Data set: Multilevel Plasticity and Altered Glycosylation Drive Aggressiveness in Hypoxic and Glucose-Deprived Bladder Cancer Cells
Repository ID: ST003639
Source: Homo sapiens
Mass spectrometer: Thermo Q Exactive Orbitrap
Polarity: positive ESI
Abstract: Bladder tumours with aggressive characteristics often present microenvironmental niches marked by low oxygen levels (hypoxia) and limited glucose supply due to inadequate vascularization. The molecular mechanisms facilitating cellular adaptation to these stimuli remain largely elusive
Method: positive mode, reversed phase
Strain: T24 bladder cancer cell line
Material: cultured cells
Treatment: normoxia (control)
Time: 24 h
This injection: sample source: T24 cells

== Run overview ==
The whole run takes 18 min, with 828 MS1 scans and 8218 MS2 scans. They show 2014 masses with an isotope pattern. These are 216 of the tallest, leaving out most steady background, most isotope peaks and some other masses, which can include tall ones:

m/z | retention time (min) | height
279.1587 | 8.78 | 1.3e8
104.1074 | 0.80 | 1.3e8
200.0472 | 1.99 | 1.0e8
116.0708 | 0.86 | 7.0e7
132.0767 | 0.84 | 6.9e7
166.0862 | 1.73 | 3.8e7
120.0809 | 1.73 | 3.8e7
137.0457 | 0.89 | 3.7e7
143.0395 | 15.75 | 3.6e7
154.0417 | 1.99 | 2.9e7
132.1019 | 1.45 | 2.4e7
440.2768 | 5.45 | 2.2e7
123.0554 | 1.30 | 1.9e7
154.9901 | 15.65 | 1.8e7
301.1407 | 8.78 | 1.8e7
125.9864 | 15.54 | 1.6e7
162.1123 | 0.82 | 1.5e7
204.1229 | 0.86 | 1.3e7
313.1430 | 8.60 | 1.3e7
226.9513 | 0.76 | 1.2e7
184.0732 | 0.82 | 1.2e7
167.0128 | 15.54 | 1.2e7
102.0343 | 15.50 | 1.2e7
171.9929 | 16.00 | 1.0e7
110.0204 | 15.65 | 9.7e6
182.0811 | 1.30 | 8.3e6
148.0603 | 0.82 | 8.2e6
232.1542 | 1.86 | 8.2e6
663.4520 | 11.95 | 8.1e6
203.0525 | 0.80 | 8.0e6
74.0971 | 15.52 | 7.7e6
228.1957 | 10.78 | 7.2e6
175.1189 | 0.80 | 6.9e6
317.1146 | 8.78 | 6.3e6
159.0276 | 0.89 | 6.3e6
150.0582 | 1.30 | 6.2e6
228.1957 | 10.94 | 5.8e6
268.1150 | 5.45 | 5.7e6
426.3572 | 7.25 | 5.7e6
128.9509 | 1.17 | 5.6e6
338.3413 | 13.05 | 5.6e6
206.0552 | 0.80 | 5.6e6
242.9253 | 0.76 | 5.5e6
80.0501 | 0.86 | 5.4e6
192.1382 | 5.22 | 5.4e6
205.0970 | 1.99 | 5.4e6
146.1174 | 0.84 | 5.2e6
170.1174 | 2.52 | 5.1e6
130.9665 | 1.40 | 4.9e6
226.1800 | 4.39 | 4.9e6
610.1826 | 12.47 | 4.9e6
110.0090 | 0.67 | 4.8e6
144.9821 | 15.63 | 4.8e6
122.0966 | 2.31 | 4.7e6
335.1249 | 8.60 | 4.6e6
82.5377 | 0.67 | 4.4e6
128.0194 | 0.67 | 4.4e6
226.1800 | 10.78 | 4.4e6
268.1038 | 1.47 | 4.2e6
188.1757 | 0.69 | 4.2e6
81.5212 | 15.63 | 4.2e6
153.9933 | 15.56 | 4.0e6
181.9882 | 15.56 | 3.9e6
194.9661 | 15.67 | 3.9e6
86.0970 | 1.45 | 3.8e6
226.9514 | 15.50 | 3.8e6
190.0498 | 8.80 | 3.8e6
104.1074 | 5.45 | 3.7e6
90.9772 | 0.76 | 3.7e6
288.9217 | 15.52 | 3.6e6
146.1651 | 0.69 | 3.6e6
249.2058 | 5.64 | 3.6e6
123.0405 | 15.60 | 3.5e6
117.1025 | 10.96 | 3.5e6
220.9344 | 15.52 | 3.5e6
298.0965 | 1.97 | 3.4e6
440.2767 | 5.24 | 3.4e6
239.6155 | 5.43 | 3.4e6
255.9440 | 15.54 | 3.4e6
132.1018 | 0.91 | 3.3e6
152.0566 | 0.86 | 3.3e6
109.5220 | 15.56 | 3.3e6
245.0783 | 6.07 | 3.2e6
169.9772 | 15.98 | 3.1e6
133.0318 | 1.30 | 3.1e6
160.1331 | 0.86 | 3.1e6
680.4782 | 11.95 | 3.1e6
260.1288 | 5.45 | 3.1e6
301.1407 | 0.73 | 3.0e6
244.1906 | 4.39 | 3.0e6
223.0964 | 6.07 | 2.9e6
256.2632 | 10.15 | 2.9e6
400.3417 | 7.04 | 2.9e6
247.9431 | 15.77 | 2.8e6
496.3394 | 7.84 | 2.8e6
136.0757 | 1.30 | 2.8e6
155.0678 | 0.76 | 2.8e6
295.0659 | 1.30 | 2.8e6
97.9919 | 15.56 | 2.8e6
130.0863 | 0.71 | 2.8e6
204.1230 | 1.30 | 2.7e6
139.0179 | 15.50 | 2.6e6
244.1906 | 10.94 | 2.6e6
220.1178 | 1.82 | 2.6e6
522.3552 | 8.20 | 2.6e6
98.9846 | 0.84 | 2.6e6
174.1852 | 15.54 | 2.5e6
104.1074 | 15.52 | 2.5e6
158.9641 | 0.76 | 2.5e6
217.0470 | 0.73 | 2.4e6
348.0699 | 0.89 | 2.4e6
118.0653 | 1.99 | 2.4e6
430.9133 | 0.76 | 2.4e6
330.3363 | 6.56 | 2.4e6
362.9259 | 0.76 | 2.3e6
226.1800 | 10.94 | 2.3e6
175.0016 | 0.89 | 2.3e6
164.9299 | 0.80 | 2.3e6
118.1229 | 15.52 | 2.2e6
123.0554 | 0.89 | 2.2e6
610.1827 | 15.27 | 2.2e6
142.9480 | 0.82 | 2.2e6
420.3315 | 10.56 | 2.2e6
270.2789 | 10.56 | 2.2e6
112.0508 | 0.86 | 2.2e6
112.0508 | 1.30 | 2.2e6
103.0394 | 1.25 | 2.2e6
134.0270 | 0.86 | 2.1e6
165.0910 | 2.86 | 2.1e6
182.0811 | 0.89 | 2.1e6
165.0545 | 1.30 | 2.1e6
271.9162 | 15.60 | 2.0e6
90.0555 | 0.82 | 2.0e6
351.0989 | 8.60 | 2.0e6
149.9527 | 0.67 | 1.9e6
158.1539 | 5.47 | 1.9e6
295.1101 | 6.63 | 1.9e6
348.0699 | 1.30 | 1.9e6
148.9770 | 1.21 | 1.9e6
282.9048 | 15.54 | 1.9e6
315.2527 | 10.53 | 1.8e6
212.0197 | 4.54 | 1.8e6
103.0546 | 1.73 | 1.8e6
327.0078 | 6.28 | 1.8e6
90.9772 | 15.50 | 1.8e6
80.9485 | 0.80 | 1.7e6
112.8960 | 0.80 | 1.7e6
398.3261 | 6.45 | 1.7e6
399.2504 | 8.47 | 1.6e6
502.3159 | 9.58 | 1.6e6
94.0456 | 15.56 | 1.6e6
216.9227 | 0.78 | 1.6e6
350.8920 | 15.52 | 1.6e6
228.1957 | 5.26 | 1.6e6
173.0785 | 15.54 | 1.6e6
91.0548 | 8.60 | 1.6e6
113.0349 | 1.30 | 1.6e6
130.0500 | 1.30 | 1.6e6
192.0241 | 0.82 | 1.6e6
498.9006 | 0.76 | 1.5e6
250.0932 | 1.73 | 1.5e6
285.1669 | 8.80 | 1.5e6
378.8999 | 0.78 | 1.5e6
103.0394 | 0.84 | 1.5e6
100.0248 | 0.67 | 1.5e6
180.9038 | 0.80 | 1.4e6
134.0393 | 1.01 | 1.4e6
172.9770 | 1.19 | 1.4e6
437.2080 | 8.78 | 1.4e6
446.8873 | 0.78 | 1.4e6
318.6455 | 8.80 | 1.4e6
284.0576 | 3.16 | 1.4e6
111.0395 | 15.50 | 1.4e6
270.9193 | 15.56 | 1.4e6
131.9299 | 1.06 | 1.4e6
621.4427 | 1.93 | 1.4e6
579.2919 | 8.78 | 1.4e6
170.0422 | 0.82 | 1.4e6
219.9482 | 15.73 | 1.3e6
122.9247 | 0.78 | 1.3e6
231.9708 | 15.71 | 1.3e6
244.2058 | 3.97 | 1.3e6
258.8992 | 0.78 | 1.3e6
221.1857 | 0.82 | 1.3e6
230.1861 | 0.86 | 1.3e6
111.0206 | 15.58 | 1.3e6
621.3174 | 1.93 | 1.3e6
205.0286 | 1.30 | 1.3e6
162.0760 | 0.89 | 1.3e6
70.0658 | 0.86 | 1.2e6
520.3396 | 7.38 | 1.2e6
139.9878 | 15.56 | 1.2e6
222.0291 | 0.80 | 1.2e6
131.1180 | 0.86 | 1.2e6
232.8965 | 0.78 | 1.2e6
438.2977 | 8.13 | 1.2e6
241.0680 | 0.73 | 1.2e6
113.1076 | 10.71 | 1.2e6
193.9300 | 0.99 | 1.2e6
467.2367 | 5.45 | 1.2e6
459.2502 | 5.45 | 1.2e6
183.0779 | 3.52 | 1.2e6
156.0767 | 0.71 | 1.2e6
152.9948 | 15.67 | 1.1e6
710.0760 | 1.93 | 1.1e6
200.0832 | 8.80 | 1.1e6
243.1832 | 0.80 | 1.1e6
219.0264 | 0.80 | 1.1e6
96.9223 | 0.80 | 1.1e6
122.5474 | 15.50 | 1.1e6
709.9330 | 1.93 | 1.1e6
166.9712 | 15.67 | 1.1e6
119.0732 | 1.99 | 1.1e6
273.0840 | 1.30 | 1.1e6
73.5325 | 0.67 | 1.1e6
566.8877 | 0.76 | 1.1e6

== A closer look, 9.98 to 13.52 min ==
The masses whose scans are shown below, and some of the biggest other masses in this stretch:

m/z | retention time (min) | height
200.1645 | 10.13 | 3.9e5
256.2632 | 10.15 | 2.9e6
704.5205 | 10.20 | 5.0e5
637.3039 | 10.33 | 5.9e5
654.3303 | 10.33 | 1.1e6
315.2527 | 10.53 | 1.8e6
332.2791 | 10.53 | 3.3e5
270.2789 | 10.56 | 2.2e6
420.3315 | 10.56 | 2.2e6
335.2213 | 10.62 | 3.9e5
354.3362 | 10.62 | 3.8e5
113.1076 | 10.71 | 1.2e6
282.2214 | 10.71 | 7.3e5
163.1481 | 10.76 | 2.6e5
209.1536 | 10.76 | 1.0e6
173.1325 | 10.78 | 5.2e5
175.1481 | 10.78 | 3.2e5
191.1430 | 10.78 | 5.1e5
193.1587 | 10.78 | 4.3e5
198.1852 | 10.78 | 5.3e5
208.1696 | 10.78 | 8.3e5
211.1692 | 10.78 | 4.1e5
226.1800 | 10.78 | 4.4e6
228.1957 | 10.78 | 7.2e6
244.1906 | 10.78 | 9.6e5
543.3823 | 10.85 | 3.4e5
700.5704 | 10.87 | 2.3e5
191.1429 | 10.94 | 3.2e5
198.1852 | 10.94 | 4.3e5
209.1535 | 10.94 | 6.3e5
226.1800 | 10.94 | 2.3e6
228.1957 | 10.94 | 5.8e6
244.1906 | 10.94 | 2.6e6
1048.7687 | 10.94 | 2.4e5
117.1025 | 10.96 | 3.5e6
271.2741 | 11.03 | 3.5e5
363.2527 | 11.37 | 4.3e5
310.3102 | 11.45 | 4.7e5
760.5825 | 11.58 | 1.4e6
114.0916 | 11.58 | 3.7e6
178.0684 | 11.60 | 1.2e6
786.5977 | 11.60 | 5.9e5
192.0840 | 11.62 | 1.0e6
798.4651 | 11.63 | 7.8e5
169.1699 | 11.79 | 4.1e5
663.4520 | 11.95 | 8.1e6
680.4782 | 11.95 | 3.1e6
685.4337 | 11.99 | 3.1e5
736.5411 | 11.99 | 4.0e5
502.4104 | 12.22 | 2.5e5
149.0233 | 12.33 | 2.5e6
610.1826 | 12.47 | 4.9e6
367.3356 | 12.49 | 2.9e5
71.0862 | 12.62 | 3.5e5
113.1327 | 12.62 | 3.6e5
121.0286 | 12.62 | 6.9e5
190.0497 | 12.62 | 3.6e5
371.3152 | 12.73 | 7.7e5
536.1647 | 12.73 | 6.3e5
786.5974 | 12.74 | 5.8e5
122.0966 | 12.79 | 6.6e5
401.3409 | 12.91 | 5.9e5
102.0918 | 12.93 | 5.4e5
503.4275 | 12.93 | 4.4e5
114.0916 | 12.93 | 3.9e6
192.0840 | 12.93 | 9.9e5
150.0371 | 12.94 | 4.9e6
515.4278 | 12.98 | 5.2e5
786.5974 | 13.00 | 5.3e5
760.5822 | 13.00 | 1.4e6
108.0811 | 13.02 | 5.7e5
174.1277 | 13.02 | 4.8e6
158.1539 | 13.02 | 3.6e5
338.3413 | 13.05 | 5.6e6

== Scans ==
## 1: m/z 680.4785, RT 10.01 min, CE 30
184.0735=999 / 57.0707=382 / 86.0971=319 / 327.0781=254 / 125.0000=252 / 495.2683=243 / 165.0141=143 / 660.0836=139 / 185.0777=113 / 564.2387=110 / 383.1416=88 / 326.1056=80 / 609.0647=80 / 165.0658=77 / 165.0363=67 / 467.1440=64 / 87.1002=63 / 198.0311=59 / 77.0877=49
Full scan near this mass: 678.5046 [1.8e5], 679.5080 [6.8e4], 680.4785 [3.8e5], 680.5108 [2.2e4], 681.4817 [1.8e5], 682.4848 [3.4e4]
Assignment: Ion formula probably C42H67NO4P+. Another ion of the same compound would help confirm this. Estimated probability 0.89.
Peak assignments: 495.2683 C30H40O4P+ | 383.1416 C22H24O4P+ | 184.0735 C5H15NO4P+ | 125.0000 C2H6O4P+ | 57.0707 C4H9+

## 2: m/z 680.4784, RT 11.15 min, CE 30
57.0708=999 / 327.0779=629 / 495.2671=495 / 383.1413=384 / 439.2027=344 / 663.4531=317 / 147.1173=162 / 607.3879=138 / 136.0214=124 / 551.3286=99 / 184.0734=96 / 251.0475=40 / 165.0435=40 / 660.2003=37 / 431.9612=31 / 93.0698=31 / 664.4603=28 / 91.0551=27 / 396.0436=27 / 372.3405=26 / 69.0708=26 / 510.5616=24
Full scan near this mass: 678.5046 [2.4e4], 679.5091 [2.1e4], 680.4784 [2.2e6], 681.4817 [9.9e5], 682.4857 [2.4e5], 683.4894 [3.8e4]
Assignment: Likely Tris(2,4-di-tert-butylphenyl)phosphate, CC(C)(C)c1ccc(OP(=O)(Oc2ccc(C(C)(C)C)cc2C(C)(C)C)Oc2ccc(C(C)(C)C)cc2C(C)(C)C)c(C(C)(C)C)c1 or a close isomer (C42H63O4P, [M+NH4]+). Estimated probability 0.76. Likely class: Organic phosphoric acids and derivatives.
Structure candidates for C42H63O4P [M+NH4]+, most likely first: Tris(2,4-di-tert-butylphenyl)phosphate, CC(C)(C)c1ccc(OP(=O)(Oc2ccc(C(C)(C)C)cc2C(C)(C)C)Oc2ccc(C(C)(C)C)cc2C(C)(C)C)c(C(C)(C)C)c1 0.44 | something else 0.56
Peak assignments: 551.3286 C34H48O4P+ | 495.2671 C30H40O4P+ | 383.1413 C22H24O4P+ | 251.0475 C12H12O4P+ | 184.0734 C5H15NO4P+ | 147.1173 C11H15+ | 57.0708 C4H9+

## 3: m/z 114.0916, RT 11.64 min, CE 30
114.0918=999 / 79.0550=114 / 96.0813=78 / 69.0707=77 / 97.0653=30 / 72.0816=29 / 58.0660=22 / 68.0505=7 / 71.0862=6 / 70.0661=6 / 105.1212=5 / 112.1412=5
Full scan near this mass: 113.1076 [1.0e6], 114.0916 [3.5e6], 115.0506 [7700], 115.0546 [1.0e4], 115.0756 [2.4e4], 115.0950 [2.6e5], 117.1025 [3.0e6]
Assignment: Level 2: Caprolactam | C6H11NO | [M+H]+ | C1CCNC(=O)CC1 Alternative with the same formula: Cyclohexanone oxime (ON=C1CCCCC1). Belongs to Lactams.
Peak assignments: 114.0918 C6H12NO+ (precursor) | 97.0653 C6H9O+ loss of NH3 | 96.0813 C6H10N+ loss of H2O | 79.0550 C6H7+ loss of H2O + NH3 | 72.0816 C4H10N+ loss of C2H2O | 71.0862 C5H11+ loss of HNCO | 69.0707 C5H9+ loss of CH3NO | 68.0505 C4H6N+ loss of C2H6O

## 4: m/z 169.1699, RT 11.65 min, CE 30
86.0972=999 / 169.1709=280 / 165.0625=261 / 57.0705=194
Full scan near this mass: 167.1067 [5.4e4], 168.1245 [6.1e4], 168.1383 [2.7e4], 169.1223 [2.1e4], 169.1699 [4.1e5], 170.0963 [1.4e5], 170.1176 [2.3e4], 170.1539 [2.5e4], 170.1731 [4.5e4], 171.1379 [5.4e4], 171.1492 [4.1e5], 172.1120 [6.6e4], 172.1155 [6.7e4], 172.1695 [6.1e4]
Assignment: The ion is C10H21N2+. Estimated probability 0.99.
Peak assignments: 169.1709 C10H21N2+ (precursor) | 86.0972 C5H12N+ loss of C5H9N | 57.0705 C4H9+

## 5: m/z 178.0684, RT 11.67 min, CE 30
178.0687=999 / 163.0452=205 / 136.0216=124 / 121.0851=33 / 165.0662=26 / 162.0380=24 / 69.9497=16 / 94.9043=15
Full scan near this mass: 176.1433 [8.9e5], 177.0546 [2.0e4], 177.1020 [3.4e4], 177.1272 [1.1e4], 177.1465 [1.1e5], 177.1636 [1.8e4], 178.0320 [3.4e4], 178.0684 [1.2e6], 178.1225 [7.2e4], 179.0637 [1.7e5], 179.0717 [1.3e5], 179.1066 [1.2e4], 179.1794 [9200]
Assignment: The ion is C10H12NS+. Estimated probability 0.99.
Peak assignments: 178.0687 C10H12NS+ (precursor) | 163.0452 C9H9NS+• | 162.0380 C9H8NS+ loss of CH4 | 136.0216 C7H6NS+ loss of C3H6

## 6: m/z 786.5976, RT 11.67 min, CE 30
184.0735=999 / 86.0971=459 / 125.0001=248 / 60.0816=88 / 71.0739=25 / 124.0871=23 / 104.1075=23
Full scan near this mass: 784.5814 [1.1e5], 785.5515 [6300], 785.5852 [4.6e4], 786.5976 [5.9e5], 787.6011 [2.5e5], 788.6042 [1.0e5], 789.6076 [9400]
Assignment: [M+H]+ of PC 36:2, C44H84NO8P (rule-based lipid annotation).
Peak assignments: 184.0735 C5H15NO4P+ | 125.0001 C2H6O4P+ | 86.0971 C5H12N+ | 60.0816 C3H10N+

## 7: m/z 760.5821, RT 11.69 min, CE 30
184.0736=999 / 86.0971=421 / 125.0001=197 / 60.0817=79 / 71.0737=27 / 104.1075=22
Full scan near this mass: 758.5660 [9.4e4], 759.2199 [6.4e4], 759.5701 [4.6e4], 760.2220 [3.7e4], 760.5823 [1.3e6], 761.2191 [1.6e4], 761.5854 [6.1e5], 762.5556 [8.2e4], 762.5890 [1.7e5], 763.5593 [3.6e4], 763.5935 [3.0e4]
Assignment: phosphatidylcholine; PC 34:1; C42H82NO8P; [M+H]+.
Peak assignments: 184.0736 C5H15NO4P+ | 125.0001 C2H6O4P+ | 86.0971 C5H12N+ | 60.0817 C3H10N+

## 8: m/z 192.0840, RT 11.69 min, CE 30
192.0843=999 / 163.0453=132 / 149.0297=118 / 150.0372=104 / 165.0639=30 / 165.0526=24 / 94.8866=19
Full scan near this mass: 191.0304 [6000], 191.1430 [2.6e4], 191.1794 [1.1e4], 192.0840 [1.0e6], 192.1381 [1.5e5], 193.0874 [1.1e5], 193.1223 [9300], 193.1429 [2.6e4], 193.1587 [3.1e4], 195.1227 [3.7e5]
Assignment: The ion is C11H14NS+. Estimated probability 0.99.
Peak assignments: 192.0843 C11H14NS+ (precursor) | 163.0453 C9H9NS+• | 150.0372 C8H8NS+ loss of C3H6 | 149.0297 C8H7NS+•

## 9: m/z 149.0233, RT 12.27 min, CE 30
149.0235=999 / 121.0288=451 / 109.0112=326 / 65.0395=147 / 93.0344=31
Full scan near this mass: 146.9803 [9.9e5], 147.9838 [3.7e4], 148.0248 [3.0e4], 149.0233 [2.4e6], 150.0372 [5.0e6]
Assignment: The ion is C8H5O3+. May be an in-source fragment. Estimated probability 1.00.
Peak assignments: 149.0235 C8H5O3+ (precursor) | 121.0288 C7H5O2+ loss of CO | 93.0344 C6H5O+ loss of C2O2 | 65.0395 C5H5+ loss of C3O3

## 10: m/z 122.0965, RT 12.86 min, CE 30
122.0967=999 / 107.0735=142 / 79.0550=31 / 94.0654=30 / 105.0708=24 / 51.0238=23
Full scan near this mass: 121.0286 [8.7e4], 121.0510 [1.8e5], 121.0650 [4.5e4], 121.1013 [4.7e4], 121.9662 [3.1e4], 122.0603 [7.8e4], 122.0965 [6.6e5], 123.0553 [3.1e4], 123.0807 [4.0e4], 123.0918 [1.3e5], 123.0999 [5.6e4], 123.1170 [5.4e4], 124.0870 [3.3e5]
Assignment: C8H12N+; most likely C8H11N as [M+H]+. No structure assigned. Estimated probability 0.92.
Peak assignments: 122.0967 C8H12N+ (precursor) | 107.0735 C7H9N+• | 105.0708 C8H9+ loss of NH3 | 94.0654 C6H8N+ loss of C2H4 | 79.0550 C6H7+ loss of C2H5N | 51.0238 C4H3+ loss of C4H9N

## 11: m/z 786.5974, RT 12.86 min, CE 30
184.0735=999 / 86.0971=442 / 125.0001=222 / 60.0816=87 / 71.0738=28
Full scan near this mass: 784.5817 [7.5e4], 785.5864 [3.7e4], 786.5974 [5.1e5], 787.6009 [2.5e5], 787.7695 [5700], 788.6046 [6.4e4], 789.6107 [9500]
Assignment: Lipid: PC 36:2 (C44H84NO8P, [M+H]+). Only the total of carbons and double bonds is known.
Peak assignments: 184.0735 C5H15NO4P+ | 125.0001 C2H6O4P+ | 86.0971 C5H12N+ | 60.0816 C3H10N+

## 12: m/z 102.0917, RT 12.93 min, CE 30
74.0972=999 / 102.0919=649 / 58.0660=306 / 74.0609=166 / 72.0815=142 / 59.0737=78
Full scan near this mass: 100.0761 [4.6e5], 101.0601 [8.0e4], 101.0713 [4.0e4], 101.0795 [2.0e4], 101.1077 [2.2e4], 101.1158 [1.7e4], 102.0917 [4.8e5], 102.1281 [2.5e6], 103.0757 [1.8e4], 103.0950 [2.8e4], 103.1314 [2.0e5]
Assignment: The ion is C5H12NO+. Estimated probability 0.94.
Peak assignments: 102.0919 C5H12NO+ (precursor) | 74.0972 C4H12N+ loss of CO | 74.0609 C3H8NO+ loss of C2H4 | 72.0815 C4H10N+ loss of CH2O | 58.0660 C3H8N+ loss of C2H4O

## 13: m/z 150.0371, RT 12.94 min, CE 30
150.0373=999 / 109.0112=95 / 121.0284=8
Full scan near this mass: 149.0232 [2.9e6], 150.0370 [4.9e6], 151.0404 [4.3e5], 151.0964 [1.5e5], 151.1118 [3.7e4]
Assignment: The ion is C8H8NS+. Estimated probability 1.00. Likely class: Benzothiazoles.
Peak assignments: 150.0373 C8H8NS+ (precursor) | 109.0112 C6H5S+ loss of C2H3N

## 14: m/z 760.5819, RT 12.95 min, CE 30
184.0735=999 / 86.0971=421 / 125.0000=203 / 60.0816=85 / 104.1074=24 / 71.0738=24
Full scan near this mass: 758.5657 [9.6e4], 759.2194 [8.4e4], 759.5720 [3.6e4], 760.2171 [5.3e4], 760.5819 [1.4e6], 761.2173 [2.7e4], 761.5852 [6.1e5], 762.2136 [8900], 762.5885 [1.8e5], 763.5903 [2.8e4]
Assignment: Level 3: PC 34:1 | C42H82NO8P | [M+H]+. Only the total of carbons and double bonds is known.
Peak assignments: 184.0735 C5H15NO4P+ | 125.0000 C2H6O4P+ | 86.0971 C5H12N+ | 60.0816 C3H10N+

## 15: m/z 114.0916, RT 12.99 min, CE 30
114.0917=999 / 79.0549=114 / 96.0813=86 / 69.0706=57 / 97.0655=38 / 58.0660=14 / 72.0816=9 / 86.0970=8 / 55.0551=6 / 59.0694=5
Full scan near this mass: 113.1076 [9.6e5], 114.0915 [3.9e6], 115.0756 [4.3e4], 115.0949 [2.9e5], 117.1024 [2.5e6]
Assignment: The ion is C6H12NO+. Estimated probability 1.00.
Peak assignments: 114.0917 C6H12NO+ (precursor) | 97.0655 C6H9O+ loss of NH3 | 96.0813 C6H10N+ loss of H2O | 86.0970 C5H12N+ loss of CO | 79.0549 C6H7+ loss of H2O + NH3 | 72.0816 C4H10N+ loss of C2H2O | 69.0706 C5H9+ loss of CH3NO | 58.0660 C3H8N+ loss of C3H4O | 55.0551 C4H7+ loss of C2H5NO

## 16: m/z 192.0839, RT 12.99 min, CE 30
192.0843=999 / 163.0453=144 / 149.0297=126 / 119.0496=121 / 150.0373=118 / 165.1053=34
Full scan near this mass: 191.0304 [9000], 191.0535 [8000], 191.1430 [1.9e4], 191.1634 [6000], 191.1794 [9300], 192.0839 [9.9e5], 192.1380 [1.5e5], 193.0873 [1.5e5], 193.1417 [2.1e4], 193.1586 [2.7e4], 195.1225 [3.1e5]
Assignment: The ion is C11H14NS+. Estimated probability 0.99.
Peak assignments: 192.0843 C11H14NS+ (precursor) | 163.0453 C9H9NS+• | 150.0373 C8H8NS+ loss of C3H6 | 149.0297 C8H7NS+•

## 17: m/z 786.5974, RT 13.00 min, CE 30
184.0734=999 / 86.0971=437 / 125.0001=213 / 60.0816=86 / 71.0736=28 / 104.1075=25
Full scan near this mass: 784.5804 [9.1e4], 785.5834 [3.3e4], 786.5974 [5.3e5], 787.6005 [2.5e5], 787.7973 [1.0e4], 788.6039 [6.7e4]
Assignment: Level 3: PC 36:2 | C44H84NO8P | [M+H]+. Only the total of carbons and double bonds is known.
Peak assignments: 184.0734 C5H15NO4P+ | 125.0001 C2H6O4P+ | 86.0971 C5H12N+ | 60.0816 C3H10N+

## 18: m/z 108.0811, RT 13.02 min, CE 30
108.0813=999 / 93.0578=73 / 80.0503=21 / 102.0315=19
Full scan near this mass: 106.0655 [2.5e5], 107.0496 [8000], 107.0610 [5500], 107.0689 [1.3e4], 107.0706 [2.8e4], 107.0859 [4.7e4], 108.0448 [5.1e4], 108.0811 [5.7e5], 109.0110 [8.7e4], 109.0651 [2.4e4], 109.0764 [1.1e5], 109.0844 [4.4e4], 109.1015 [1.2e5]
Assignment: The ion is C7H10N+. Estimated probability 0.92.
Structure candidates for C7H9N [M+H]+, most likely first: 3-ethylpyridine, CCc1cccnc1 0.37 | 4-Methylaniline, Cc1ccc(N)cc1 0.10 | N-Methylaniline, CNc1ccccc1 0.09 | something else 0.44
Peak assignments: 108.0813 C7H10N+ (precursor) | 93.0578 C6H7N+• | 80.0503 C5H6N+ loss of C2H4

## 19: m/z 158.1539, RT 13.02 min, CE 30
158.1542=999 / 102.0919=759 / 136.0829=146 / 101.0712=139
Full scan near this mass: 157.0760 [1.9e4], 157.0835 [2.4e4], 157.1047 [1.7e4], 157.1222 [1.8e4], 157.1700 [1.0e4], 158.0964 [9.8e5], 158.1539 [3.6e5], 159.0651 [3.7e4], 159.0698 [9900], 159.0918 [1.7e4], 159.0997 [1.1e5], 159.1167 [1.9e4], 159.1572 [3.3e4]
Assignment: The ion is C9H20NO+. Estimated probability 0.97.
Peak assignments: 158.1542 C9H20NO+ (precursor) | 102.0919 C5H12NO+ loss of C4H8

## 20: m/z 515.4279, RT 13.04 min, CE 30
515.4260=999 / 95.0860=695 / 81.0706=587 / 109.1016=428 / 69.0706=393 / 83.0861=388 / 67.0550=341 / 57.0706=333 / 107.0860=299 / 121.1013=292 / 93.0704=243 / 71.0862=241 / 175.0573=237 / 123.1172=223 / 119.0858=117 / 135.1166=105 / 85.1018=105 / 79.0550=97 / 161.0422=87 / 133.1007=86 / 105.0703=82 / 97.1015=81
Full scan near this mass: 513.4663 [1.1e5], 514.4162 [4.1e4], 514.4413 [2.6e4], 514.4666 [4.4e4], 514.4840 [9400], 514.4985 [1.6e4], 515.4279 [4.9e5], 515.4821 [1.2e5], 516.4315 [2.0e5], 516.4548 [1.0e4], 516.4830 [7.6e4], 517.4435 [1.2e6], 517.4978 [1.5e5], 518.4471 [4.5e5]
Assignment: Low-mass fragments fit 123.1172 C9H15+, 121.1013 C9H13+, 119.0858 C9H11+, 109.1016 C8H13+, 107.0860 C8H11+, 105.0703 C8H9+, 97.1015 C7H13+, 95.0860 C7H11+, 93.0704 C7H9+, 85.1018 C6H13+, 83.0861 C6H11+, 81.0706 C6H9+, 79.0550 C6H7+, 71.0862 C5H11+, 69.0706 C5H9+, 67.0550 C5H7+, 57.0706 C4H9+.

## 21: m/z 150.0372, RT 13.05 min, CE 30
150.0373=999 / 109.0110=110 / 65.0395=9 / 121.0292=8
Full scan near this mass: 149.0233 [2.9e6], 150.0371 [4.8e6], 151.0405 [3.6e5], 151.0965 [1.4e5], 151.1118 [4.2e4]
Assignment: The ion is C8H8NS+. Estimated probability 1.00. Likely class: Benzothiazoles.
Peak assignments: 150.0373 C8H8NS+ (precursor) | 109.0110 C6H5S+ loss of C2H3N | 65.0395 C5H5+ loss of C3H3NS

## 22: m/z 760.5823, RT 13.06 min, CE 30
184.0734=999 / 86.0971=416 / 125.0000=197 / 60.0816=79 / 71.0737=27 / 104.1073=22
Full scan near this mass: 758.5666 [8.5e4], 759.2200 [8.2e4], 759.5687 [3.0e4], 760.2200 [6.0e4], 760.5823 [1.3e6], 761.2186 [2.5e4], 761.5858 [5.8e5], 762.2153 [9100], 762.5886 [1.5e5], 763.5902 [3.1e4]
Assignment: PC 34:1, C42H82NO8P, [M+H]+; phosphatidylcholine by its class-specific fragments.
Peak assignments: 184.0734 C5H15NO4P+ | 125.0000 C2H6O4P+ | 86.0971 C5H12N+ | 60.0816 C3H10N+

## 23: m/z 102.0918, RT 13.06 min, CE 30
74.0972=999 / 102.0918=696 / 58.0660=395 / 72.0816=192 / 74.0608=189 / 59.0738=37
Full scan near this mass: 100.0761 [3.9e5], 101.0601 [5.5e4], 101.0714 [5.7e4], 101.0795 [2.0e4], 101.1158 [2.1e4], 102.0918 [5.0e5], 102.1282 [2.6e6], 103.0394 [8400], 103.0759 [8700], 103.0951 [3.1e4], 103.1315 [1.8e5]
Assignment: The ion is C5H12NO+. Estimated probability 0.94.
Peak assignments: 102.0918 C5H12NO+ (precursor) | 74.0972 C4H12N+ loss of CO | 74.0608 C3H8NO+ loss of C2H4 | 72.0816 C4H10N+ loss of CH2O | 58.0660 C3H8N+ loss of C2H4O

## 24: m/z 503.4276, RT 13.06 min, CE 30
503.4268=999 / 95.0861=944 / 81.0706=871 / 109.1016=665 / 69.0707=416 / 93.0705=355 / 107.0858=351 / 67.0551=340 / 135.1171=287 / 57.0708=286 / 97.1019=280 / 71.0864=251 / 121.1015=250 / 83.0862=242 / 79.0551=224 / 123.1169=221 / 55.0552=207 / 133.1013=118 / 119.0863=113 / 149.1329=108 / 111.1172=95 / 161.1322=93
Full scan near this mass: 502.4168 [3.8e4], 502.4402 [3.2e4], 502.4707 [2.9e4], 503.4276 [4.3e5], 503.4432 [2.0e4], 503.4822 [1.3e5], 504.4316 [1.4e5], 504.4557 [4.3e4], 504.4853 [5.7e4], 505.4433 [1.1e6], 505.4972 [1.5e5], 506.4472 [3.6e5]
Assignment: Low-mass fragments fit 149.1329 C11H17+, 135.1171 C10H15+, 133.1013 C10H13+, 123.1169 C9H15+, 121.1015 C9H13+, 119.0863 C9H11+, 111.1172 C8H15+, 109.1016 C8H13+, 107.0858 C8H11+, 97.1019 C7H13+, 95.0861 C7H11+, 93.0705 C7H9+, 83.0862 C6H11+, 81.0706 C6H9+, 79.0551 C6H7+, 71.0864 C5H11+, 69.0707 C5H9+, 67.0551 C5H7+.

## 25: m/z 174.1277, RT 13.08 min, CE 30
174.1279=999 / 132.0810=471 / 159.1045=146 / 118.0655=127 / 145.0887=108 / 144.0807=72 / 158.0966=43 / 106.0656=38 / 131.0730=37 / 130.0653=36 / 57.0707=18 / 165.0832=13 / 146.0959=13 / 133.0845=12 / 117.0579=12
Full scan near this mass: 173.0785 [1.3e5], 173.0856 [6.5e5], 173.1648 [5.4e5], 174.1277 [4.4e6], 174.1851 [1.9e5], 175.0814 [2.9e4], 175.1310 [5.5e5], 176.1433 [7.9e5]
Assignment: [M+H]+, C12H15N, CC1=CC(C)(C)Nc2ccccc21, 2,2,4-Trimethyl-1,2-dihydroquinoline [level 2] Regioisomers cannot be ruled out by MS2. Belongs to Quinolines and derivatives.
Peak assignments: 174.1279 C12H16N+ (precursor) | 159.1045 C11H13N+• | 158.0966 C11H12N+ loss of CH4 | 145.0887 C10H11N+• | 144.0807 C10H10N+ loss of C2H6 | 132.0810 C9H10N+ loss of C3H6 | 118.0655 C8H8N+ loss of C4H8

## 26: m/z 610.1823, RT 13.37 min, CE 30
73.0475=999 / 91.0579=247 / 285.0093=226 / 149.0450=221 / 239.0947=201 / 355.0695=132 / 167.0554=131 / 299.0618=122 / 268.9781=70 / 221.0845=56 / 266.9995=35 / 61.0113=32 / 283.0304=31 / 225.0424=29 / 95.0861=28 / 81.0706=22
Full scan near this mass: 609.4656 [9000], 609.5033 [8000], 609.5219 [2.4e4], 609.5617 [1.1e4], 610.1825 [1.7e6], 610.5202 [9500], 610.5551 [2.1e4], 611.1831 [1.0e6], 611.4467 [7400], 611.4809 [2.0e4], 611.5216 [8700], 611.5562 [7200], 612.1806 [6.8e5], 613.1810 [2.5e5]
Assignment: Reads as siloxane background ion. Estimated probability 0.95.

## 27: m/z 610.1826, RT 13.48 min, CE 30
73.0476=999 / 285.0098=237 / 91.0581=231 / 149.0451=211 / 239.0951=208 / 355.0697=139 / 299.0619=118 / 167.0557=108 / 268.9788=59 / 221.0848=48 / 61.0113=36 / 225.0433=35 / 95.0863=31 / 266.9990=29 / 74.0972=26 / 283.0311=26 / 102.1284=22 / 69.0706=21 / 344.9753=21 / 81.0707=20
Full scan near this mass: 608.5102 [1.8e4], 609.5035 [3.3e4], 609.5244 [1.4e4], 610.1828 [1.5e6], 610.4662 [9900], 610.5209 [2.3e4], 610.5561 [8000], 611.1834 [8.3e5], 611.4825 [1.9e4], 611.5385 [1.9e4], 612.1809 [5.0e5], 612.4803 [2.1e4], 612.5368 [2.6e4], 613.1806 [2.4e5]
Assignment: Reads as siloxane background ion. Estimated probability 0.95.

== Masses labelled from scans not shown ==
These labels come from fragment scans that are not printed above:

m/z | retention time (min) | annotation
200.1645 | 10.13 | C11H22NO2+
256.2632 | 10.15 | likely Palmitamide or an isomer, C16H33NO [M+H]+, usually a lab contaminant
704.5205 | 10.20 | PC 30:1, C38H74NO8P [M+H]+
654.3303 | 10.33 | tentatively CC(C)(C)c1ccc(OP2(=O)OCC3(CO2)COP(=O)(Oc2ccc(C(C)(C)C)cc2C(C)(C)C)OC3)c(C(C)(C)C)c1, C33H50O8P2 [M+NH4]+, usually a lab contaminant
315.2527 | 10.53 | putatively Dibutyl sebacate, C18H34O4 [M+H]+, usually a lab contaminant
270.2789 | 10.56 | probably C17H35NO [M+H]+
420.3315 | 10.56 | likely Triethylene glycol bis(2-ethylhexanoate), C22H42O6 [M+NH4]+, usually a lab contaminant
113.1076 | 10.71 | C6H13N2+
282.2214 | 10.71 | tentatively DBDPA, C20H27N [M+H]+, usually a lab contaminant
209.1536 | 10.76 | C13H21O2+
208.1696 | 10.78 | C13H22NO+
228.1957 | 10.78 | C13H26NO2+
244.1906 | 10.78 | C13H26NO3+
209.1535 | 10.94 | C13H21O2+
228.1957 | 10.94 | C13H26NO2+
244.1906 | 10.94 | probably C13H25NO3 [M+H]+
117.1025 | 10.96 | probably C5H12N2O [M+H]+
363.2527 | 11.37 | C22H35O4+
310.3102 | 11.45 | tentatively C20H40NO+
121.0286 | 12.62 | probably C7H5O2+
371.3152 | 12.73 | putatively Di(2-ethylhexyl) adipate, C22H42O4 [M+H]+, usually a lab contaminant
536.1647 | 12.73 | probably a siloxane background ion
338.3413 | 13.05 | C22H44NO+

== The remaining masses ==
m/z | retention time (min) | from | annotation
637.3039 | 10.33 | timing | probably [M+H]+ of the molecule that gives 654.3303 (C33H50O8P2), usually a lab contaminant
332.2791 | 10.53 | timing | probably [M+NH4]+ of the molecule that gives 315.2527 (putatively Dibutyl sebacate), usually a lab contaminant
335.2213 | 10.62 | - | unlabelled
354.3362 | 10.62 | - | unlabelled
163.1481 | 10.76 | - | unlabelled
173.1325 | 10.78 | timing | probably [M+H-2H2O]+ of the molecule that gives 209.1536 (C13H20O2)
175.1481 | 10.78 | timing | probably [M+H-2H2O]+ of the molecule that gives 228.1957 (C13H22O2)
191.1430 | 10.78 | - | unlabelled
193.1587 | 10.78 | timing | probably [M+H-H2O]+ of the molecule that gives 228.1957 (C13H22O2)
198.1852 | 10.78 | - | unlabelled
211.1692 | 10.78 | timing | probably [M+H]+ of the molecule that gives 228.1957 (C13H22O2)
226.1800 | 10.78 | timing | probably [M+NH4]+ of the molecule that gives 209.1536 (C13H20O2)
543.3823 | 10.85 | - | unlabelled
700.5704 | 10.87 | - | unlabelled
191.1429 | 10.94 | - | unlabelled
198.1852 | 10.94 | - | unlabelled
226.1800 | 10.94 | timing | probably [M+H-H2O]+ of the molecule that gives 244.1906 (C13H25NO3)
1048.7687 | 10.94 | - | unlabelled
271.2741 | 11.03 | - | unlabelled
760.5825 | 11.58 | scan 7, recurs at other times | PC 34:1, C42H82NO8P [M+H]+ (perhaps background, or a peak's tail)
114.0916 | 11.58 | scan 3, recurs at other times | putatively Caprolactam or an isomer, C6H11NO [M+H]+, usually a lab contaminant (perhaps background, or a peak's tail)
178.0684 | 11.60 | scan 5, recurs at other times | C10H12NS+ (perhaps background, or a peak's tail)
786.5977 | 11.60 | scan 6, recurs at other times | PC 36:2, C44H84NO8P [M+H]+ (perhaps background, or a peak's tail)
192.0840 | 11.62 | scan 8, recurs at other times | C11H14NS+ (perhaps background, or a peak's tail)
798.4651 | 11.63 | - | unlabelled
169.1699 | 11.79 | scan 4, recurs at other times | C10H21N2+ (perhaps background, or a peak's tail)
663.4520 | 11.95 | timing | probably [M+H]+ of the molecule that gives 680.4782 (likely Tris(2,4-di-tert-butylphenyl)phosphate or an isomer), usually a lab contaminant
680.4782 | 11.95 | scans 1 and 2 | likely Tris(2,4-di-tert-butylphenyl)phosphate or an isomer, C42H63O4P [M+NH4]+, usually a lab contaminant
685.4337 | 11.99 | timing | probably [M+Na]+ of the molecule that gives 680.4782 (likely Tris(2,4-di-tert-butylphenyl)phosphate or an isomer), usually a lab contaminant
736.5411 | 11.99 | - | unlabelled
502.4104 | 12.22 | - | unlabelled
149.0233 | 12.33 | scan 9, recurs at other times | C8H5O3+ (perhaps background, or a peak's tail)
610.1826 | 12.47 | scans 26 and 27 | probably a siloxane background ion
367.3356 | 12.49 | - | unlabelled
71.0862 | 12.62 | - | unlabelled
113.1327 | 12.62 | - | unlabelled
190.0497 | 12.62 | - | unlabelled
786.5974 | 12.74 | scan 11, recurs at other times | PC 36:2, C44H84NO8P [M+H]+ (perhaps background, or a peak's tail)
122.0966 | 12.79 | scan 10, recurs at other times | probably C8H11N [M+H]+ (perhaps background, or a peak's tail)
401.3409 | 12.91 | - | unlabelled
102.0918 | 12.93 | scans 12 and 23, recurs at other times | C5H12NO+ (perhaps background, or a peak's tail)
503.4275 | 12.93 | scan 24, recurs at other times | unlabelled (perhaps background, or a peak's tail)
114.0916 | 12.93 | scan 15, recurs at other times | C6H12NO+ (perhaps background, or a peak's tail)
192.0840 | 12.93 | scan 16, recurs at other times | C11H14NS+ (perhaps background, or a peak's tail)
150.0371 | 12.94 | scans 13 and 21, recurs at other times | C8H8NS+ (perhaps background, or a peak's tail)
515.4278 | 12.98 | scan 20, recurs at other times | unlabelled (perhaps background, or a peak's tail)
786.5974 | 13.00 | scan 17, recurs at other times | PC 36:2, C44H84NO8P [M+H]+ (perhaps background, or a peak's tail)
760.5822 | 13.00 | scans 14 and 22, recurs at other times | PC 34:1, C42H82NO8P [M+H]+ (perhaps background, or a peak's tail)
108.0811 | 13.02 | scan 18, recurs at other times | C7H10N+ (perhaps background, or a peak's tail)
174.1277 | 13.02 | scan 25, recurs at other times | putatively 2,2,4-Trimethyl-1,2-dihydroquinoline, C12H15N [M+H]+, usually a lab contaminant (perhaps background, or a peak's tail)
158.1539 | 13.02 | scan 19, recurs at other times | C9H20NO+ (perhaps background, or a peak's tail)

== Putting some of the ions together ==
- At 10.33 min, 2 masses probably come from one molecule, tentatively CC(C)(C)c1ccc(OP2(=O)OCC3(CO2)COP(=O)(Oc2ccc(C(C)(C)C)cc2C(C)(C)C)OC3)c(C(C)(C)C)c1 (C33H50O8P2), usually a lab contaminant: 654.3303 [M+NH4]+ and 637.3039 [M+H]+.
- At 10.53 min, 2 masses probably come from one molecule, putatively Dibutyl sebacate (C18H34O4), usually a lab contaminant: 315.2527 [M+H]+ and 332.2791 [M+NH4]+.
- At 10.76 min, 3 masses probably come from one molecule, C13H20O2: 209.1536 [M+H]+, 226.1800 [M+NH4]+ and 173.1325 [M+H-2H2O]+.
- At 10.78 min, 4 masses probably come from one molecule, C13H22O2: 228.1957 [M+NH4]+, 211.1692 [M+H]+, 193.1587 [M+H-H2O]+ and 175.1481 [M+H-2H2O]+.
- At 10.94 min, 2 masses probably come from one molecule, C13H25NO3: 244.1906 [M+H]+ and 226.1800 [M+H-H2O]+.
- At 11.95 min, 3 masses probably come from one molecule, likely Tris(2,4-di-tert-butylphenyl)phosphate or an isomer (C42H63O4P), usually a lab contaminant: 680.4782 [M+NH4]+, 663.4520 [M+H]+ and 685.4337 [M+Na]+.